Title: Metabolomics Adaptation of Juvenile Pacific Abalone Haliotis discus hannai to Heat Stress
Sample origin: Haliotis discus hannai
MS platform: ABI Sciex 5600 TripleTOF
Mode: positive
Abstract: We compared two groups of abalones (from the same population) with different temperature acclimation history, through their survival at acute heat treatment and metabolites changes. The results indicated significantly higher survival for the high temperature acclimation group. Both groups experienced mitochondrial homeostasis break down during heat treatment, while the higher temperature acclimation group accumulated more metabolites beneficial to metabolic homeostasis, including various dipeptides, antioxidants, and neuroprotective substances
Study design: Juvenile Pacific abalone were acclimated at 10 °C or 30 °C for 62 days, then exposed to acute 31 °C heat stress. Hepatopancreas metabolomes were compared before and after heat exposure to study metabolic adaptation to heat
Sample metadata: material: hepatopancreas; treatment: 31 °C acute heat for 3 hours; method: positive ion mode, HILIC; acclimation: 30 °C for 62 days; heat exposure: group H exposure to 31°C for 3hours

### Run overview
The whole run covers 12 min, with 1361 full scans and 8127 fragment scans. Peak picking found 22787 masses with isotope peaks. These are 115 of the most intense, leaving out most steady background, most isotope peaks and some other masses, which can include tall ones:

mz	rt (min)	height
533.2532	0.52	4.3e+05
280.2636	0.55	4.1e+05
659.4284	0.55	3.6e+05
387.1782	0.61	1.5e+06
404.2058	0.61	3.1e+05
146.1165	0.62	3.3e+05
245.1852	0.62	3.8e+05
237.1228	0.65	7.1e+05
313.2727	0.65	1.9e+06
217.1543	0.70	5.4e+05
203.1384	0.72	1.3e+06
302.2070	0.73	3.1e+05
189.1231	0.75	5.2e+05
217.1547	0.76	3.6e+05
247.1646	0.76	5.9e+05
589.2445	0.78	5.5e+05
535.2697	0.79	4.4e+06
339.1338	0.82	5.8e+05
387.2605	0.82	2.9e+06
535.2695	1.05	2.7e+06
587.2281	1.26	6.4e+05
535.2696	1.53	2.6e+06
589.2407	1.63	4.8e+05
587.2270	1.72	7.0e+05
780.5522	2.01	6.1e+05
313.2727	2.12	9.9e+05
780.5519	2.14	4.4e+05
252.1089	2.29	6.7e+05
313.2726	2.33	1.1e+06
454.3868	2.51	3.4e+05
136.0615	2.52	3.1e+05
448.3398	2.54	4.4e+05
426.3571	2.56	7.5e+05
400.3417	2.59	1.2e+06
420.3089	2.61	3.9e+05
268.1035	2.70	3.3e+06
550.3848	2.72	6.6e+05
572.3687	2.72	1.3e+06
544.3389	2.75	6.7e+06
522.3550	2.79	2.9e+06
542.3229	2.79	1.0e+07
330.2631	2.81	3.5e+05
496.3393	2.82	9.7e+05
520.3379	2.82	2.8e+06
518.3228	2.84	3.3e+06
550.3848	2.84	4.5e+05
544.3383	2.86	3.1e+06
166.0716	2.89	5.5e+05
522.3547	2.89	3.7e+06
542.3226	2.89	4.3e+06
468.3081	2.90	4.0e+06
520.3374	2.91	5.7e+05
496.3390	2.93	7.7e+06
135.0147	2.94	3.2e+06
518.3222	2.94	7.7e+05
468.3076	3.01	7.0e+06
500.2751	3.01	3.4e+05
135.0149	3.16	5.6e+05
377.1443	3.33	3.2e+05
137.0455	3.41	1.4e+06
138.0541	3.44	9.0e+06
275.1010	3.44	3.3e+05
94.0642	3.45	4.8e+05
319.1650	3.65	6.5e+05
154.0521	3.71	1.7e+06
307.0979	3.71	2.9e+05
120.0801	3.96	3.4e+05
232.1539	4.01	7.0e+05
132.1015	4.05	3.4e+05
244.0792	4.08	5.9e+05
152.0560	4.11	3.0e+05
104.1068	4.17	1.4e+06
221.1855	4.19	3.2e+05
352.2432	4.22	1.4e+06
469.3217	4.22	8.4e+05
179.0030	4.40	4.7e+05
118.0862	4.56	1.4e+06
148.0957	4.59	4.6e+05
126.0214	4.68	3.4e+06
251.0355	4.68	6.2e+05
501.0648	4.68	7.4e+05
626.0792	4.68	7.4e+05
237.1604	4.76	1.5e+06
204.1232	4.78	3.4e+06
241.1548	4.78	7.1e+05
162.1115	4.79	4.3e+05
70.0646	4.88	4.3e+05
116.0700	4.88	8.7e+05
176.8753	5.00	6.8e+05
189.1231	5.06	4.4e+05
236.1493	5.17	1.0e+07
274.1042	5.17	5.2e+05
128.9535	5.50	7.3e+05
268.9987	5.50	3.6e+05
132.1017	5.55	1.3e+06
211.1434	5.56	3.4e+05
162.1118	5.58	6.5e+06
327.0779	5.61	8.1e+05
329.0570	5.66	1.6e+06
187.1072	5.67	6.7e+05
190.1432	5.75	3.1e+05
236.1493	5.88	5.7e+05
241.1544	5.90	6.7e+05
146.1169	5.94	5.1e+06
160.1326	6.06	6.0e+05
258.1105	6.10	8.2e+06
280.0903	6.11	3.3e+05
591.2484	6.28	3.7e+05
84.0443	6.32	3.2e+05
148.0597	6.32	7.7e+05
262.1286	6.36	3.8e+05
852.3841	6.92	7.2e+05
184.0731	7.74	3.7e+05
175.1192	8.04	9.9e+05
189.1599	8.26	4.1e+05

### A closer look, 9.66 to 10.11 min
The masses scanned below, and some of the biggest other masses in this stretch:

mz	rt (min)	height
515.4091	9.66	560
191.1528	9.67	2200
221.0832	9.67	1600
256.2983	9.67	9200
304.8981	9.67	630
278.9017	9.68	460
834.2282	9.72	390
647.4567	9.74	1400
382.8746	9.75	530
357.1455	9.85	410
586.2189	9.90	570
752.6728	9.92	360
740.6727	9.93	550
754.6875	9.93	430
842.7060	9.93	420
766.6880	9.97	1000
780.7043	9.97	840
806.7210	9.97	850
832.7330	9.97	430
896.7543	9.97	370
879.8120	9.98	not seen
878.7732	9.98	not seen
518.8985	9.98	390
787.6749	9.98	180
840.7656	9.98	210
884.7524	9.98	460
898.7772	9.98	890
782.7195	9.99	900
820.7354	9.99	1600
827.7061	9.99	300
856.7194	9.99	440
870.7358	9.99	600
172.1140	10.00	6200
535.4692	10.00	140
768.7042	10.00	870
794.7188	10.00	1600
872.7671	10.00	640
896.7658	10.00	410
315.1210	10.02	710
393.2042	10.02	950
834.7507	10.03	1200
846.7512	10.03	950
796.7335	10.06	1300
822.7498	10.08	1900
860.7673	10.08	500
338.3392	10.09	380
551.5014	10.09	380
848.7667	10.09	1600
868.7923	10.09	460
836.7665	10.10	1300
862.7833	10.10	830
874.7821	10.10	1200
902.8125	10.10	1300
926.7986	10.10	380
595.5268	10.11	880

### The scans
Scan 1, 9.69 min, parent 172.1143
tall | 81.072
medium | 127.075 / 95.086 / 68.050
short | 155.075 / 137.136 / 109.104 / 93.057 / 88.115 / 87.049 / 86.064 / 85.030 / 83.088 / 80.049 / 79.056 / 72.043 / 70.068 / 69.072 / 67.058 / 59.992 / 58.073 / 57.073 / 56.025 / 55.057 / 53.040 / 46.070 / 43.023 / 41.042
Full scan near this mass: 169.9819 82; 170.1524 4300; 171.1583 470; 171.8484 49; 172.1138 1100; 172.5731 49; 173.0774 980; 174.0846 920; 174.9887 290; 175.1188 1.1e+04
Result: Ion formula probably C9H18NS+.
Assigned peaks: 68.050 C4H6N+; 79.056 C6H7+; 81.072 C6H9+; 95.086 C7H11+
Structure candidates for C9H17NS [M+H]+, most likely first: 33% CC1=NC(CC(C)C)SC1C; 12% CCC(C)C1N=C(C)C(C)S1; 4% 3-methylsulfanyl-1-azaspiro[4.4]nonane, CSC1CNC2(CCCC2)C1; 51% not listed

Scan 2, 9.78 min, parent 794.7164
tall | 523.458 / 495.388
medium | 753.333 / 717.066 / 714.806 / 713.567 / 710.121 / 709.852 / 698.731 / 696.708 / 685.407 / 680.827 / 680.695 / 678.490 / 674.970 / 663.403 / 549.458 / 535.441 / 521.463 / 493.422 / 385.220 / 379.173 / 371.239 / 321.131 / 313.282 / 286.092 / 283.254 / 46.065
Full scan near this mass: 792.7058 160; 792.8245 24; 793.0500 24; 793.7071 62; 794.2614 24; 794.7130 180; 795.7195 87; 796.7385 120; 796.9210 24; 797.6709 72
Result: Ion formula probably C49H96NO6+. A better scan would help confirm this. Much of the strong signal is not assigned to this ion.

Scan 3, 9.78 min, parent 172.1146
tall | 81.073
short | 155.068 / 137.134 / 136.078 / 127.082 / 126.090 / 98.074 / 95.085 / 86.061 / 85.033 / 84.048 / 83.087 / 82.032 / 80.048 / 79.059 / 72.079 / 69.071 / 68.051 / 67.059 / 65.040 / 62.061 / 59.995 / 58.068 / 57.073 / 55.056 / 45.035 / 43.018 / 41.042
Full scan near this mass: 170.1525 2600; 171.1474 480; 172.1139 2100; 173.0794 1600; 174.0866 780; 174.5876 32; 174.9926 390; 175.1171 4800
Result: Ion formula probably C9H18NS+. A better scan would help confirm this. Much of the strong signal is not assigned to this ion.

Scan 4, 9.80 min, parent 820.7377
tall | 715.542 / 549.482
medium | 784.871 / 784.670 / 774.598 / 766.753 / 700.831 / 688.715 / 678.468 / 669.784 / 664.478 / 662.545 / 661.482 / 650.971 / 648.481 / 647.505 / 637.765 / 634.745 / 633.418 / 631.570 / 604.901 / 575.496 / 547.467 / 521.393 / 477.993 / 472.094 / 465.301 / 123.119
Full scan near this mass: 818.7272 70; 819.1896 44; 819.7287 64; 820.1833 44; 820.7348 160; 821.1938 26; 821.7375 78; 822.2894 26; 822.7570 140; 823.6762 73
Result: Ion formula probably C51H98NO6+. Much of the strong signal is not assigned to this ion.

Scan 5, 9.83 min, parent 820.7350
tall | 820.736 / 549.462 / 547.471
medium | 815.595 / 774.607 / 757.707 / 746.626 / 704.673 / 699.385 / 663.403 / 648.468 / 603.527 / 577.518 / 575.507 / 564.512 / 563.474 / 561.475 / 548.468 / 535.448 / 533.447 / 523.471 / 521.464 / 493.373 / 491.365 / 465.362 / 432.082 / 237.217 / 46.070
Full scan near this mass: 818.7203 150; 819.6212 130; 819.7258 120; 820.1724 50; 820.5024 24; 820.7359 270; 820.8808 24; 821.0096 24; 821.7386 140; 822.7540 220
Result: [M+NH4]+ of TG 48:2, C51H94O6 (rule-based lipid annotation).
Assigned peaks: 465.362 C28H49O5+; 521.464 C33H61O4+; 523.471 C33H63O4+; 547.471 C35H63O4+; 548.468 C34H62NO4+; 563.474 C35H63O5+; 575.507 C37H67O4+; 704.673 C49H86NO+; 757.707 C50H93O4+; 820.736 precursor

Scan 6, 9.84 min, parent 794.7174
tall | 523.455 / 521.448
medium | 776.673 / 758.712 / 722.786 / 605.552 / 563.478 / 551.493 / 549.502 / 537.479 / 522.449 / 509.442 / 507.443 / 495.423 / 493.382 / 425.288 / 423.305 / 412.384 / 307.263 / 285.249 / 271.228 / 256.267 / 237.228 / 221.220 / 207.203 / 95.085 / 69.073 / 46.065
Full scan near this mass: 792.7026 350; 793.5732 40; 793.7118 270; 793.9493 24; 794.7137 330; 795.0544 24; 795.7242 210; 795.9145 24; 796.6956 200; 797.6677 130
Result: Ion formula probably C49H96NO6+. A better scan would help confirm this.

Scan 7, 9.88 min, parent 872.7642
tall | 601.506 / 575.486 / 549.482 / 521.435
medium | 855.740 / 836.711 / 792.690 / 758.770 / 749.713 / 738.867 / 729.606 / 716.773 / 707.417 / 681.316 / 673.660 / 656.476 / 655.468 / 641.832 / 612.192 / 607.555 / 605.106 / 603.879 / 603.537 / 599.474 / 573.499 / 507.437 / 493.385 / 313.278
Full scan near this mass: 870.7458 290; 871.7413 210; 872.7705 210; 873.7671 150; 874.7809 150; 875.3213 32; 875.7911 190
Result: Ion formula probably C55H102NO6+.

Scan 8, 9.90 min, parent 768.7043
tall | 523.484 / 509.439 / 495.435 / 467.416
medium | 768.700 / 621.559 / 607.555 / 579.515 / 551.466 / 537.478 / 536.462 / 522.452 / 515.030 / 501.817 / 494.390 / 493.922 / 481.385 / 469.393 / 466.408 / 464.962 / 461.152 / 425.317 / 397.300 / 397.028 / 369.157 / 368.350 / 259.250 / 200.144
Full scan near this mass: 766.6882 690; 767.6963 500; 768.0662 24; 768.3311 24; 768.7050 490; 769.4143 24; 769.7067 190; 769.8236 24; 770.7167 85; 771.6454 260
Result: Ion formula probably C47H94NO6+. Much of the strong signal is not assigned to this ion.

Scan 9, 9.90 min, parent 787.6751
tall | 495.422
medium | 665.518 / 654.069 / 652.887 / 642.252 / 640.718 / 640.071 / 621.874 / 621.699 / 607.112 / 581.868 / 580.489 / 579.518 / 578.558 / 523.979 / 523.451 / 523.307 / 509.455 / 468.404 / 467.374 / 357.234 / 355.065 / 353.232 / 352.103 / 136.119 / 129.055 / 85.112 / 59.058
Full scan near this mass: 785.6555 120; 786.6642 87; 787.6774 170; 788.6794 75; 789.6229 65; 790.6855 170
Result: Ion formula probably C48H92NaO6+. Another ion of the same compound would help confirm this. Much of the strong signal is not assigned to this ion.

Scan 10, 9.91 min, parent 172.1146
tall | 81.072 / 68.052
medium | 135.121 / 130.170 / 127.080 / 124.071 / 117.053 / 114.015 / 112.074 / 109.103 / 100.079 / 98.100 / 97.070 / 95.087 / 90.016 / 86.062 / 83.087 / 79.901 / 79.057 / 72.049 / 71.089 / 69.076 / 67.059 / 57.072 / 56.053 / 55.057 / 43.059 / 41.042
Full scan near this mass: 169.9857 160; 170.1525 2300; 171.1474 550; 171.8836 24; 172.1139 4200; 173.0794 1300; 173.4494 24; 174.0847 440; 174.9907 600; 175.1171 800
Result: Ion formula probably C9H18NS+. Much of the strong signal is not assigned to this ion.

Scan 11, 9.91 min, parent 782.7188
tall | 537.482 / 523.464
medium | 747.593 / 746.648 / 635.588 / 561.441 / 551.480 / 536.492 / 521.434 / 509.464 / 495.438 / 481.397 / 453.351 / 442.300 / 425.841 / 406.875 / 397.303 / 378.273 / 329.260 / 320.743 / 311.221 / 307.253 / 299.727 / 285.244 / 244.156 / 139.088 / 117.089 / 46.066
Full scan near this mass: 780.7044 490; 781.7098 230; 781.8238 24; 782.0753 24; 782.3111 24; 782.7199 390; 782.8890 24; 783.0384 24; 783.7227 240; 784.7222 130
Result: Ion formula probably C48H96NO6+. Much of the strong signal is not assigned to this ion.

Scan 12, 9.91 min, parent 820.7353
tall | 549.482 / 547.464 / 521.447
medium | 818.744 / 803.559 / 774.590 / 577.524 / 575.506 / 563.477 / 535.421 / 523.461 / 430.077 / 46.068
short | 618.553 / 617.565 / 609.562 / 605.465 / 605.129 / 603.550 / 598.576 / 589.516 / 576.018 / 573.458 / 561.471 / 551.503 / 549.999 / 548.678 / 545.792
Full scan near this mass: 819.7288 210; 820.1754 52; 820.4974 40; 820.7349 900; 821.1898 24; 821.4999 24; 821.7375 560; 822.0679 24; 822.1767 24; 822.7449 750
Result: Ion formula probably C51H98NO6+.

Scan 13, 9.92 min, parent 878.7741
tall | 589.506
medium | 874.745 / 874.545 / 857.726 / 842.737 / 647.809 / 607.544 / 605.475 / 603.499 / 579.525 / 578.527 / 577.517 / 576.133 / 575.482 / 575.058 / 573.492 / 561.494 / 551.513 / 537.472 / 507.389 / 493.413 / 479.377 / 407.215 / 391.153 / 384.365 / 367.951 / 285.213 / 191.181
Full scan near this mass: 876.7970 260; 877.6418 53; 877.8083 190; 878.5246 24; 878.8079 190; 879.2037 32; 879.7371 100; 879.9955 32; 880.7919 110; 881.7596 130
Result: Ion formula probably C54H104NO7+. Another ion of the same compound would help confirm this. Much of the strong signal is not assigned to this ion.

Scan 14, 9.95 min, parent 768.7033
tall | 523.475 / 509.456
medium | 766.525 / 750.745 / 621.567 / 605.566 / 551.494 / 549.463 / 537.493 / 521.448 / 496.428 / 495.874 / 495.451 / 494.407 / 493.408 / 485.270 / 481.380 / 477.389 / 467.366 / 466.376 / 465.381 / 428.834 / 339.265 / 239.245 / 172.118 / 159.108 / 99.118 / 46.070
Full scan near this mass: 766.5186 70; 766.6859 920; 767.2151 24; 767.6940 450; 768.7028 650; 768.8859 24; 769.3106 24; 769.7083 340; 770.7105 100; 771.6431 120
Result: [M+NH4]+ of TG 44:0, C47H90O6 (rule-based lipid annotation).
Assigned peaks: 99.118 C7H15+; 509.456 C32H61O4+; 523.475 C33H63O4+; 537.493 C34H65O4+

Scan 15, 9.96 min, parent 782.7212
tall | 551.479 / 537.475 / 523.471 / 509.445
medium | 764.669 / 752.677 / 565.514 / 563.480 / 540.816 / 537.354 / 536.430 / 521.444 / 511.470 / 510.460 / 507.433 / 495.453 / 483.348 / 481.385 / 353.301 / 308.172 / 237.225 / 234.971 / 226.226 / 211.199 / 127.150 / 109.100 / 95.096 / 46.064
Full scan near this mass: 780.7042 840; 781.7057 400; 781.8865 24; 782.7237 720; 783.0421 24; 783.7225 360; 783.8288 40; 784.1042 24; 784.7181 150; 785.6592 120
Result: Ion formula probably C48H96NO6+. Much of the strong signal is not assigned to this ion.

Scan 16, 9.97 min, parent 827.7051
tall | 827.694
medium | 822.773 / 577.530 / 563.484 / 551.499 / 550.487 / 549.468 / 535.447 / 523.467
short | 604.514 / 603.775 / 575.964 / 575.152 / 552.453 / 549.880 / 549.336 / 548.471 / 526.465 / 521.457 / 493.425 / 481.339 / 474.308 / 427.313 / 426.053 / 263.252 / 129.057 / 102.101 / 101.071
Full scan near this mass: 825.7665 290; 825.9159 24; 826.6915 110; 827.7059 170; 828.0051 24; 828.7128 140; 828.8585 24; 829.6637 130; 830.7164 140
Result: Ion formula probably C51H96NaO6+. Another ion of the same compound would help confirm this. Much of the strong signal is not assigned to this ion.

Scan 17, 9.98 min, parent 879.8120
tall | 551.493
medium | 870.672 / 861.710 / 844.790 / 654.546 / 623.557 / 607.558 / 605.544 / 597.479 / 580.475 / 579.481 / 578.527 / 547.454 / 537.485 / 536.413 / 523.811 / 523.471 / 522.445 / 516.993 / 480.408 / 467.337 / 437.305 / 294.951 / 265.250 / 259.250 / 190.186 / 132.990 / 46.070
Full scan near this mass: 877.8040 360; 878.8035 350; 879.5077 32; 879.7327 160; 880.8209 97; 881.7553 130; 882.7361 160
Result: Ion formula probably C54H107N2O6+. Another ion of the same compound would help confirm this.

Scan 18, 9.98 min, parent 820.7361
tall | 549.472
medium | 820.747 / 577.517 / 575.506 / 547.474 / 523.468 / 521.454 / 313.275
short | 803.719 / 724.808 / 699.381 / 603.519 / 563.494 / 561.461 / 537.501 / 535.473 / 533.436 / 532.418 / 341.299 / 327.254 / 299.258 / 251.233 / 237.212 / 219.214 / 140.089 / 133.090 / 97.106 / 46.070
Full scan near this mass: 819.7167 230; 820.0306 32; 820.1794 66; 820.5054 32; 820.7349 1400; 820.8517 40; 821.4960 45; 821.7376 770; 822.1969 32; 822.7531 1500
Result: Ion formula probably C51H98NO6+.

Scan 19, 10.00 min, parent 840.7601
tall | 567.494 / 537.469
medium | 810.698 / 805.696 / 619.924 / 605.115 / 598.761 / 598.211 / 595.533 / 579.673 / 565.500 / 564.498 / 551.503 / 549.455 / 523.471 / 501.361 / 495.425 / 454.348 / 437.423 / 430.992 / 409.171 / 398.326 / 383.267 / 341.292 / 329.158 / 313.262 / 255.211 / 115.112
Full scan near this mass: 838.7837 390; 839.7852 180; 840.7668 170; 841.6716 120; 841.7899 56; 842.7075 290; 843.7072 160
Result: Ion formula probably C51H102NO7+. Another ion of the same compound would help confirm this.

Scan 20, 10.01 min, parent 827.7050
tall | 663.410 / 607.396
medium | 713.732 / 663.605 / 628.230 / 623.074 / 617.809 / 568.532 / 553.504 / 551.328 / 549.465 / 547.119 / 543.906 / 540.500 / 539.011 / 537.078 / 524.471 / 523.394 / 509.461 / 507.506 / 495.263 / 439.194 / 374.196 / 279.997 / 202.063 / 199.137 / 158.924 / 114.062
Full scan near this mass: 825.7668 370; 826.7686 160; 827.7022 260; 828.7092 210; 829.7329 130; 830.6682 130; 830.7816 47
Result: Ion formula probably C51H96NaO6+. Another ion of the same compound would help confirm this. Much of the strong signal is not assigned to this ion.

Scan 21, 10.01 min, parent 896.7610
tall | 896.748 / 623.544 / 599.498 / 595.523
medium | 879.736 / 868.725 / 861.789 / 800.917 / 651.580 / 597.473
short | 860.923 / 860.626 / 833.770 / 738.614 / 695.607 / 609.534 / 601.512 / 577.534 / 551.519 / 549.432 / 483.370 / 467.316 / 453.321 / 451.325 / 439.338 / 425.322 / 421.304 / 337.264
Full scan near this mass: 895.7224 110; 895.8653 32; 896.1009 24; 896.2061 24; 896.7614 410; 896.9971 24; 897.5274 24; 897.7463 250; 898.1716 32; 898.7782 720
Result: Ion formula probably C57H102NO6+. A better scan would help confirm this.
Assigned peaks: 425.322 C32H41+; 439.338 C33H43+; 451.325 C30H43O3+; 467.316 C30H43O4+; 551.519 C39H67O+; 577.534 C41H69O+; 609.534 C41H69O3+; 623.544 C42H71O3+; 651.580 C44H75O3+; 695.607 C46H79O4+; 738.614 C47H80NO5+

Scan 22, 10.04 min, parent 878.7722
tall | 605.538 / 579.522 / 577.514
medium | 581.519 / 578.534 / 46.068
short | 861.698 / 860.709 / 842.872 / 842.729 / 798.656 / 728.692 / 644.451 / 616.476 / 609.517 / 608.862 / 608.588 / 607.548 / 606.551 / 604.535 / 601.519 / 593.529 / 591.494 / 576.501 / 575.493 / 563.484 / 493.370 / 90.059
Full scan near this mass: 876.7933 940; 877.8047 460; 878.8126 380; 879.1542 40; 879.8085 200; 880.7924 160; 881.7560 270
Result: Ion formula probably C54H104NO7+. Another ion of the same compound would help confirm this.
Assigned peaks: 575.493 C33H67O7+; 576.501 C36H66NO4+; 577.514 C33H69O7+; 581.519 C36H69O5+; 604.535 C38H70NO4+; 605.538 C35H73O7+; 606.551 C38H72NO4+; 609.517 C37H69O6+; 728.692 C48H90NO3+

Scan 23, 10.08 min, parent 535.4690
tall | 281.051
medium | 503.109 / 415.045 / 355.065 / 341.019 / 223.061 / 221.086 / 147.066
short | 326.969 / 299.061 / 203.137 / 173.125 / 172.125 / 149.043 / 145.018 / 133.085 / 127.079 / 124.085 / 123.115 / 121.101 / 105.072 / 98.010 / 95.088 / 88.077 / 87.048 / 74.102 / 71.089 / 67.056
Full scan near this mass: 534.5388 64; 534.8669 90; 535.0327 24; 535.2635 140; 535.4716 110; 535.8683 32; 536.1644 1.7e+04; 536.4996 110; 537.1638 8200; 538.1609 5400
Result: By mass alone: 105.072 C8H9+, 95.088 C7H11+, 88.077 C4H10NO+. The spectrum may be mixed.

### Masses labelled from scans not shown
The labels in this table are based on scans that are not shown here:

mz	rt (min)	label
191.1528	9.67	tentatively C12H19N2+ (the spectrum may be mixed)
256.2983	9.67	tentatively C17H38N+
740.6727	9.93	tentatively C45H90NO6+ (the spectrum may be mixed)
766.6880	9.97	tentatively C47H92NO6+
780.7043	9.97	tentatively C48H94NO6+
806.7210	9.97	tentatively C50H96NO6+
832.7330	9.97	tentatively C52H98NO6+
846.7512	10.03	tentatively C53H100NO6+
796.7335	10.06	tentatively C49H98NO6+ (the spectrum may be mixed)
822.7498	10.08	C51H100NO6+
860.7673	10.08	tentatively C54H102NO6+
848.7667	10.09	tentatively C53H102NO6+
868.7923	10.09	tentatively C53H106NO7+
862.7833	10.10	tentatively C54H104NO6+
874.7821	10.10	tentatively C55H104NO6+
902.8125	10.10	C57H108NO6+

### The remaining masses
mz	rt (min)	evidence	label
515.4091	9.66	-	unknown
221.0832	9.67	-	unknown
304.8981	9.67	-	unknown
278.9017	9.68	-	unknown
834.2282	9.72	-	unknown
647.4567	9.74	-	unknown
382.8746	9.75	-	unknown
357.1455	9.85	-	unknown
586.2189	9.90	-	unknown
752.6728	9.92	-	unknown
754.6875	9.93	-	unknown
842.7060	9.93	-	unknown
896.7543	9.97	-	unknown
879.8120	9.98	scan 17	tentatively C54H107N2O6+ (not in the survey scan, so doubtful)
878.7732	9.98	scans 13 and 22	tentatively C54H104NO7+ (the spectrum may be mixed) (not in the survey scan, so doubtful)
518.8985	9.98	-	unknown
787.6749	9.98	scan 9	tentatively C48H92NaO6+ (the spectrum may be mixed)
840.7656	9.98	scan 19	tentatively C51H102NO7+
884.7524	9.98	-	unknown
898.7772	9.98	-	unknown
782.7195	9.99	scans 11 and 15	tentatively C48H96NO6+ (the spectrum may be mixed)
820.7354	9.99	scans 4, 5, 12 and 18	TG 48:2, C51H94O6 [M+NH4]+
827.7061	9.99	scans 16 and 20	tentatively C51H96NaO6+ (the spectrum may be mixed)
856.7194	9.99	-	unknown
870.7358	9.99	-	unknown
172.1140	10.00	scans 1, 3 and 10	tentatively C9H18NS+
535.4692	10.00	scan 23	unknown
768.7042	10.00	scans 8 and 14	TG 44:0, C47H90O6 [M+NH4]+
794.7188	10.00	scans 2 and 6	tentatively C49H96NO6+ (the spectrum may be mixed)
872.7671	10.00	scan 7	tentatively C55H102NO6+
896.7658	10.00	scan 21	tentatively C57H102NO6+
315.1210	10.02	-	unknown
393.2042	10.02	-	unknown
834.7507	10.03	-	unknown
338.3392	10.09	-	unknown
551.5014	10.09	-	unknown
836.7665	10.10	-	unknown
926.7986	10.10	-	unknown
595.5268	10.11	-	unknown